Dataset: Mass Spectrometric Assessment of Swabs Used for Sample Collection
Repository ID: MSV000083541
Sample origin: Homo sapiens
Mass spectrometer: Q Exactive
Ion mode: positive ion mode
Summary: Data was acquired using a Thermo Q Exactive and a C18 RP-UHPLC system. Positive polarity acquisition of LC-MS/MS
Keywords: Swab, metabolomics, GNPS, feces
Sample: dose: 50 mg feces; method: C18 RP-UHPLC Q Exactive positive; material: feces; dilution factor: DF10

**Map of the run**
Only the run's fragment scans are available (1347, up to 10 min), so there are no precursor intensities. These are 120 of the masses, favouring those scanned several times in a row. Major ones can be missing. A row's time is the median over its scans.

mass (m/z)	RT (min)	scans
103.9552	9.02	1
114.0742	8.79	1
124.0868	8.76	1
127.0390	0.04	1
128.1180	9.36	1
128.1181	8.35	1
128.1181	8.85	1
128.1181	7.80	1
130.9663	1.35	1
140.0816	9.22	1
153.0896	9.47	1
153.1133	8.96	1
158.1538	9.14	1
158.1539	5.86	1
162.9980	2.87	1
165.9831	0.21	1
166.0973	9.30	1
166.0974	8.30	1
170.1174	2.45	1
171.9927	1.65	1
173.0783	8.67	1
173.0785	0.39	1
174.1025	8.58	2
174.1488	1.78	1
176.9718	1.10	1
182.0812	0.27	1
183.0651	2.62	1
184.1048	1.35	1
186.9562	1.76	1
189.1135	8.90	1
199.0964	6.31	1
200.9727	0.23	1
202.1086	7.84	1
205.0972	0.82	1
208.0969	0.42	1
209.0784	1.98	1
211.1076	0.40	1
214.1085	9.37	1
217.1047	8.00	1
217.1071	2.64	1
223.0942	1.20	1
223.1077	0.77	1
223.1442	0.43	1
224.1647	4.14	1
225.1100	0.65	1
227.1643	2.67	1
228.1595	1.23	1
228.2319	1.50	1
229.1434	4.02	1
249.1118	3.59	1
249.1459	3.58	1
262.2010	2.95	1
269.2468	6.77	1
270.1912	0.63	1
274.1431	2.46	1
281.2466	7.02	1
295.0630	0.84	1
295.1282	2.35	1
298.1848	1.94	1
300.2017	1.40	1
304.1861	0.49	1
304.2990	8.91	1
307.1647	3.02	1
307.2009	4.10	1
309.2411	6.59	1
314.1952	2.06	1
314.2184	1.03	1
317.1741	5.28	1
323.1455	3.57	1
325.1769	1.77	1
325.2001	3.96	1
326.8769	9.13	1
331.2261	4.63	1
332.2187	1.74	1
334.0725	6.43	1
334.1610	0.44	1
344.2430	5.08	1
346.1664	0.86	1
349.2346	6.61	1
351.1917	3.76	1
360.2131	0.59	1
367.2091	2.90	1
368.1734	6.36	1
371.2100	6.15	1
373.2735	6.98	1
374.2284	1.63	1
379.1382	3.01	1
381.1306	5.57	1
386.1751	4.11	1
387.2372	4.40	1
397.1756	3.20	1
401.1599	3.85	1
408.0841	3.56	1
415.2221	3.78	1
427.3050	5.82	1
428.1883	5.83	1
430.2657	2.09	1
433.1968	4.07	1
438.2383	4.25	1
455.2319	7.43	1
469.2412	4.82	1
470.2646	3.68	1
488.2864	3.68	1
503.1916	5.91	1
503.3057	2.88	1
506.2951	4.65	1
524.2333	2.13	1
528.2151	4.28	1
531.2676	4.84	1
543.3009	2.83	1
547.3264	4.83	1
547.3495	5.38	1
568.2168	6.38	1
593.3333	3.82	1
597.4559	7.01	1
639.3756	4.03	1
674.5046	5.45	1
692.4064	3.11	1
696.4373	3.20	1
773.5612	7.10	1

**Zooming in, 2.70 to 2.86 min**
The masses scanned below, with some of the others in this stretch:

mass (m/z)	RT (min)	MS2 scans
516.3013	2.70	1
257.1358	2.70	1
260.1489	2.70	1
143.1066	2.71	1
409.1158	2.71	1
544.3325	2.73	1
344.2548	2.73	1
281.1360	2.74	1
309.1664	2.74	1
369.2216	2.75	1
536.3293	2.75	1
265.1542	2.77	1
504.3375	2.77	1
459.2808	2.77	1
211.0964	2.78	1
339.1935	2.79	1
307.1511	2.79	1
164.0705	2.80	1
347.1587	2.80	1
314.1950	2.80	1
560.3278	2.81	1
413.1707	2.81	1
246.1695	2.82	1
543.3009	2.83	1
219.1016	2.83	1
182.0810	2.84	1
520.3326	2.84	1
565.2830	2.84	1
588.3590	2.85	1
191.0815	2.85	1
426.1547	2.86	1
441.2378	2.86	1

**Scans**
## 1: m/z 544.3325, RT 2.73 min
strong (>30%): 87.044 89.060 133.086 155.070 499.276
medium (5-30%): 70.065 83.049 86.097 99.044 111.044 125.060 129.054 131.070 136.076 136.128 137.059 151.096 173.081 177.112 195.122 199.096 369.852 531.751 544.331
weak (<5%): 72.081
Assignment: Ion formula probably C24H50NO12+.
Peak assignments:
- 83.049 C5H7O+
- 87.044 C4H7O2+
- 89.060 C4H9O2+
- 99.044 C5H7O2+
- 111.044 C6H7O2+
- 125.060 C7H9O2+
- 129.054 C6H9O3+
- 131.070 C6H11O3+
- 133.086 C6H13O3+
- 137.059 C8H9O2+
- 151.096 C6H15O4+
- 155.070 C8H11O3+
- 173.081 C8H13O4+
- 177.112 C8H17O4+
- 195.122 C8H19O5+
- 199.096 C10H15O4+
- 499.276 C22H43O12+ (C2H7N lost)
- 544.331 precursor

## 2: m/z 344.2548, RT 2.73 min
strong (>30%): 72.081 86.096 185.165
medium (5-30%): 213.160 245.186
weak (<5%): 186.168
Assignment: C17H34N3O4+; most likely C17H33N3O4 as [M+H]+. No structure assigned. Likely class: Polypeptides.
Peak assignments:
- 72.081 C4H10N+
- 86.096 C5H12N+
- 185.165 C10H21N2O+
- 213.160 C11H21N2O2+
- 245.186 C12H25N2O3+ (C5H9NO lost)
Structure candidates for C17H33N3O4 [M+H]+, most likely first:
- 0.06 Val-Ile-Ile, CCC(C)C(NC(=O)C(NC(=O)C(N)C(C)C)C(C)CC)C(=O)O
- 0.04 Val-Ile-Leu, CCC(C)C(NC(=O)C(N)C(C)C)C(=O)NC(CC(C)C)C(=O)O
- 0.03 Val-Leu-Ile, CCC(C)C(NC(=O)C(CC(C)C)NC(=O)C(N)C(C)C)C(=O)O
- 0.87 something else

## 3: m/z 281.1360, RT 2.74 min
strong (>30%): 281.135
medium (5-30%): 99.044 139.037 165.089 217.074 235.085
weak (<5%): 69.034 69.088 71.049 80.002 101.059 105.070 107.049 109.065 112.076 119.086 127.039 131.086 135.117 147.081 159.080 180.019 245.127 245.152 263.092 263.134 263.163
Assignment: Ion formula probably C13H22NaO5+. A better scan would help confirm this.
Peak assignments:
- 69.034 C4H5O+
- 71.049 C4H7O+
- 99.044 C5H7O2+
- 101.059 C5H9O2+
- 105.070 C8H9+
- 107.049 C7H7O+
- 109.065 C7H9O+
- 119.086 C9H11+
- 127.039 C6H7O3+
- 131.086 C10H11+
- 135.117 C10H15+
- 139.037 C5H8NaO3+
- 147.081 C10H11O+
- 159.080 C11H11O+
- 165.089 C8H14NaO2+
- 281.135 precursor

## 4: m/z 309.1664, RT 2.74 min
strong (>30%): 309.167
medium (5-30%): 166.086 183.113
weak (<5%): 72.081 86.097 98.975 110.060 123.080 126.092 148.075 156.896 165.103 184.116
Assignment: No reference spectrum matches. Tentative formulas, best first: C12H25N2O7+, score 0.17. Fragments with one fitting formula: 126.092 C7H12NO+, 86.097 C5H12N+, 72.081 C4H10N+. Commonly read as 86.097 (leucine or isoleucine immonium), though other structures fit.

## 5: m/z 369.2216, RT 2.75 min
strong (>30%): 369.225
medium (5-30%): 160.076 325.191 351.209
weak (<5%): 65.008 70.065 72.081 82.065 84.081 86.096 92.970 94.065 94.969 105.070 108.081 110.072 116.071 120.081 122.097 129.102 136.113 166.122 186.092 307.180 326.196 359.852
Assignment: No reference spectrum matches. Formula: undetermined. Fragments with one fitting formula: 136.113 C9H14N+, 129.102 C6H13N2O+, 120.081 C8H10N+, 86.096 C5H12N+, 84.081 C5H10N+, 70.065 C4H8N+.

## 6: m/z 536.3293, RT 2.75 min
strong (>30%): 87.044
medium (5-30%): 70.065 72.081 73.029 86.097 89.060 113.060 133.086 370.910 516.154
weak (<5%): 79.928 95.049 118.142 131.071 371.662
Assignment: C22H50NO13+; most likely C22H46O13 as [M+NH4]+. No structure assigned.
Peak assignments:
- 73.029 C3H5O2+
- 87.044 C4H7O2+
- 89.060 C4H9O2+
- 95.049 C6H7O+
- 113.060 C6H9O2+
- 131.071 C6H11O3+
- 133.086 C6H13O3+

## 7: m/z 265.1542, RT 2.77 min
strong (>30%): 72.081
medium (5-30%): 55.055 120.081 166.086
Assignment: Tentatively Valylphenylalanine, CC(C)C(N)C(=O)NC(Cc1ccccc1)C(=O)O or a related isomer (C14H20N2O3, [M+H]+). Likely class: Carboxylic acids and derivatives.
Peak assignments:
- 55.055 C4H7+
- 72.081 C4H10N+
- 120.081 C8H10N+
- 166.086 C9H12NO2+ (C5H9NO lost)

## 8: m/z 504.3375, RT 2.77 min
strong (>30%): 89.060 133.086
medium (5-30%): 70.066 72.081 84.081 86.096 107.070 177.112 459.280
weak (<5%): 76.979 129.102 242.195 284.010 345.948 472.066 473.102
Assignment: Ion formula probably C22H50NO11+.
Peak assignments:
- 89.060 C4H9O2+
- 107.070 C4H11O3+
- 133.086 C6H13O3+
- 177.112 C8H17O4+
- 459.280 C20H43O11+ (C2H7N lost)

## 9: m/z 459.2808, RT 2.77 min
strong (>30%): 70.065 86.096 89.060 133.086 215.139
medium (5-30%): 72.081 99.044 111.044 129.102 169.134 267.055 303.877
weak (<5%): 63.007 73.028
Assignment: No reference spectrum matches. Tentative formulas, best first: C21H39N4O7+, score 0.15. Fragments with one fitting formula: 169.134 C9H17N2O+, 133.086 C6H13O3+, 89.060 C4H9O2+, 86.096 C5H12N+, 72.081 C4H10N+, 70.065 C4H8N+. Commonly read as 133.086 (polyethylene glycol unit), 89.060 (polyethylene glycol unit), 86.096 (leucine or isoleucine immonium), though other structures fit.

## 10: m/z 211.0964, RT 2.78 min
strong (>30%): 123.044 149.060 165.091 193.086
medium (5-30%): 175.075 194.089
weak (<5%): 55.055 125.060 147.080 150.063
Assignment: C11H15O4+; most likely C11H14O4 as [M+H]+. No structure assigned.
Peak assignments:
- 123.044 C7H7O2+ (C4H8O2 lost)
- 149.060 C9H9O2+ (C2H6O2 lost)
- 165.091 C10H13O2+ (CH2O2 lost)
- 175.075 C11H11O2+ (2 H2O lost)
- 193.086 C11H13O3+ (H2O lost)
Structure candidates for C11H14O4 [M+H]+, most likely first:
- 0.42 O=C(O)CCCCc1cc(O)cc(O)c1
- 0.08 5-34DiHydroxyPhenylValeric acid, O=C(O)CCCCc1ccc(O)c(O)c1
- 0.50 something else

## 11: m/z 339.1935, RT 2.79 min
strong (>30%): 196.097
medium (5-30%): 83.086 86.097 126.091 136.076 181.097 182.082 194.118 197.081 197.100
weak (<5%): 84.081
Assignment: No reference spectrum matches. Formula: undetermined. Fragments with one fitting formula: 136.076 C8H10NO+, 126.091 C7H12NO+, 86.097 C5H12N+, 83.086 C6H11+.

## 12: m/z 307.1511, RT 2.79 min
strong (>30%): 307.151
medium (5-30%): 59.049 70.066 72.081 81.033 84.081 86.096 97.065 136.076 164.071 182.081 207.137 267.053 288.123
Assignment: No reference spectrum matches. Formula: undetermined. Fragments with one fitting formula: 97.065 C6H9O+, 86.096 C5H12N+, 84.081 C5H10N+, 72.081 C4H10N+, 70.066 C4H8N+, 59.049 C3H7O+. Commonly read as 86.096 (leucine or isoleucine immonium), 84.081 (lysine or pipecolate immonium), 70.066 (proline immonium), though other structures fit.

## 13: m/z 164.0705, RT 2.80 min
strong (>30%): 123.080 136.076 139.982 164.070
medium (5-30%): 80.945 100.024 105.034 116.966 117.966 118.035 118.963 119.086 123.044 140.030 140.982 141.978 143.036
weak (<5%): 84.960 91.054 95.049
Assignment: Ion formula C9H10NO2+; adduct and structure open. Another ion of the same compound would help confirm this.

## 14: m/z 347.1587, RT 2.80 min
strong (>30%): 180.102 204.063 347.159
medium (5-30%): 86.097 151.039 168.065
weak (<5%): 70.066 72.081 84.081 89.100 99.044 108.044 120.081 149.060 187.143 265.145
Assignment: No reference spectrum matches. Formula: undetermined. Fragments with one fitting formula: 120.081 C8H10N+, 86.097 C5H12N+, 72.081 C4H10N+. Commonly read as 86.097 (leucine or isoleucine immonium), though other structures fit.

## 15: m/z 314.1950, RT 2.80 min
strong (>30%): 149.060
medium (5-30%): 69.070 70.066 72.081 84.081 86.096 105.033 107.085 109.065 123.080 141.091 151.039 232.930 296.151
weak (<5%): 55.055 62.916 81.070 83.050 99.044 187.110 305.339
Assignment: Ion formula probably C16H28NO5+.
Peak assignments:
- 69.070 C5H9+
- 81.070 C6H9+
- 83.050 C5H7O+
- 99.044 C5H7O2+
- 105.033 C7H5O+
- 107.085 C8H11+
- 109.065 C7H9O+
- 123.080 C8H11O+
- 141.091 C8H13O2+
- 149.060 C9H9O2+
- 151.039 C8H7O3+

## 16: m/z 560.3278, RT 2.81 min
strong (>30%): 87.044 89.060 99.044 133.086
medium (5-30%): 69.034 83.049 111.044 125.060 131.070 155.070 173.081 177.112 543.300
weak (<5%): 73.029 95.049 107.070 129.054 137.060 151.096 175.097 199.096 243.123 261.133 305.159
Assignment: C24H50NO13+; most likely C24H46O13 as [M+NH4]+. No structure assigned.
Peak assignments:
- 69.034 C4H5O+
- 73.029 C3H5O2+
- 83.049 C5H7O+
- 87.044 C4H7O2+
- 89.060 C4H9O2+
- 99.044 C5H7O2+
- 111.044 C6H7O2+
- 125.060 C7H9O2+
- 129.054 C6H9O3+
- 131.070 C6H11O3+
- 133.086 C6H13O3+
- 137.060 C8H9O2+
- 155.070 C8H11O3+
- 173.081 C8H13O4+
- 177.112 C8H17O4+
- 199.096 C10H15O4+
- 261.133 C12H21O6+
- 305.159 C14H25O7+
- 543.300 C24H47O13+ (NH3 lost)

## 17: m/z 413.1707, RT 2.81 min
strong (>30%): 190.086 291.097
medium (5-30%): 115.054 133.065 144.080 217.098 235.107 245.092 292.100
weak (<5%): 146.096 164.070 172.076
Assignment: C22H25N2O6+; most likely C22H24N2O6 as [M+H]+. No structure assigned.
Peak assignments:
- 115.054 C9H7+
- 133.065 C9H9O+
- 144.080 C10H10N+
- 164.070 C9H10NO2+
- 190.086 C11H12NO2+
- 217.098 C12H13N2O2+
- 235.107 C12H15N2O3+
- 245.092 C13H13N2O3+
- 291.097 C14H15N2O5+
Structure candidates for C22H24N2O6 [M+H]+, most likely first:
- 0.19 O=C(O)CN1C(=O)C(NC(CC(O)c2ccccc2)C(=O)O)CCc2ccccc21 (in silico)
- 0.81 something else

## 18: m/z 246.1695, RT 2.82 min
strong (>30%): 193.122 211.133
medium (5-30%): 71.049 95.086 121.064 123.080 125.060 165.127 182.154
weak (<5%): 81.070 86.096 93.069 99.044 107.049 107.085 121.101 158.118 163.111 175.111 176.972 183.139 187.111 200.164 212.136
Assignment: Ion formula C12H24NO4+; adduct and structure open.
Peak assignments:
- 71.049 C4H7O+
- 81.070 C6H9+
- 95.086 C7H11+
- 121.064 C8H9O+
- 121.101 C9H13+
- 123.080 C8H11O+
- 125.060 C7H9O2+
- 158.118 C8H16NO2+ (C4H8O2 lost)
- 165.127 C11H17O+
- 175.111 C12H15O+
- 182.154 C11H20NO+ (CH2O2 + H2O lost)
- 183.139 C11H19O2+ (CH5NO2 lost)
- 193.122 C12H17O2+ (2 H2O + NH3 lost)
- 211.133 C12H19O3+ (H2O + NH3 lost)

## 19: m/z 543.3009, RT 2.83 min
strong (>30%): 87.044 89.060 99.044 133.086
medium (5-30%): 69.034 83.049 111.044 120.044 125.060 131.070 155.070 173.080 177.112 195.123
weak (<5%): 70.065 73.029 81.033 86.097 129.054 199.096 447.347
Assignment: Comes out with scan 16, and together they fit one molecule, C24H46O13, as [M+NH4]+ there and [M+H]+ here. That would make the ion C24H47O13+.
Peak assignments:
- 69.034 C4H5O+
- 73.029 C3H5O2+
- 83.049 C5H7O+
- 87.044 C4H7O2+
- 89.060 C4H9O2+
- 99.044 C5H7O2+
- 111.044 C6H7O2+
- 125.060 C7H9O2+
- 131.070 C6H11O3+
- 133.086 C6H13O3+
- 155.070 C8H11O3+
- 173.080 C8H13O4+
- 177.112 C8H17O4+
- 195.123 C8H19O5+
- 199.096 C10H15O4+
Structure candidates for C24H46O13 [M+H]+, most likely first:
- 0.09 OCCOCCOCCOCCOCCOC1COC2C(OCCOCCOCCOCCO)COC12 (in silico)
- 0.04 O=C(O)CCCCC(=O)OCCOCCOCCOCCOCCOCCOCCOCCOCCO
- 0.87 something else

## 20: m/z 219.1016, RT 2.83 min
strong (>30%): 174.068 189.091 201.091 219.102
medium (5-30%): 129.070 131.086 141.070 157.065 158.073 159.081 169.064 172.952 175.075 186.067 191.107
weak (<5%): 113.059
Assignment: Ion formula C13H15O3+; adduct and structure open.
Peak assignments:
- 113.059 C6H9O2+
- 129.070 C10H9+ (C3H6O3 lost)
- 131.086 C10H11+ (C3H4O3 lost)
- 141.070 C11H9+ (C2H6O3 lost)
- 157.065 C11H9O+ (C2H6O2 lost)
- 159.081 C11H11O+ (C2H4O2 lost)
- 169.064 C12H9O+
- 174.068 C11H10O2+•
- 175.075 C11H11O2+ (C2H4O lost)
- 189.091 C12H13O2+ (CH2O lost)
- 191.107 C12H15O2+ (CO lost)
- 201.091 C13H13O2+ (H2O lost)
- 219.102 precursor

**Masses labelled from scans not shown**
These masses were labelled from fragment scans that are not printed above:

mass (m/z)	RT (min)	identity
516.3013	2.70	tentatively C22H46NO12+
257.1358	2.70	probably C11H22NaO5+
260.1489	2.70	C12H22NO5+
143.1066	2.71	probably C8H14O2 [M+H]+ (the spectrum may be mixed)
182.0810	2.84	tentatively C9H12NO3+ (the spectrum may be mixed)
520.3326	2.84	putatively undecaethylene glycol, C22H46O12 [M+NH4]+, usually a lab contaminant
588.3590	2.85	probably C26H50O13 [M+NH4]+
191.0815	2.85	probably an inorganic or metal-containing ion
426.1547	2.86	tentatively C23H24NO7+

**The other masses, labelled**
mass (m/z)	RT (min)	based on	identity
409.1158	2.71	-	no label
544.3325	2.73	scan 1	tentatively C24H50NO12+
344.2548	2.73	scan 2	probably C17H33N3O4 [M+H]+
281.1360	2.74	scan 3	tentatively C13H22NaO5+
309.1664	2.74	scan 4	no label
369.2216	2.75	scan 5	no label
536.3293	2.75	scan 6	probably C22H46O13 [M+NH4]+
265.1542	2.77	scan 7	tentatively Valylphenylalanine or an isomer, C14H20N2O3 [M+H]+
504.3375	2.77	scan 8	tentatively C22H50NO11+, in a PEG-type series, so probably a contaminant
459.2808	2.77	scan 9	no label
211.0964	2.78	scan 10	probably C11H14O4 [M+H]+
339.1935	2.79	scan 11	no label
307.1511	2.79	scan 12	no label
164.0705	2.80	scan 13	probably C9H10NO2+
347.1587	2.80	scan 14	no label
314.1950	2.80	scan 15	tentatively C16H28NO5+
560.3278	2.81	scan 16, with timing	probably [M+NH4]+ of the molecule that gives 543.3009 (C24H46O13)
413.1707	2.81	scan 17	probably C22H24N2O6 [M+H]+
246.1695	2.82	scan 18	C12H24NO4+
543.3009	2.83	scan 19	probably C24H46O13 [M+H]+
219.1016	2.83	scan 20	C13H15O3+
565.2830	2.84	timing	probably [M+Na]+ of the molecule that gives 543.3009 (C24H46O13)
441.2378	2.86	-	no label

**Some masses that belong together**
- At 2.83 min, 3 masses probably come from one molecule, C24H46O13: 543.3009 [M+H]+, 565.2830 [M+Na]+ and 560.3278 [M+NH4]+.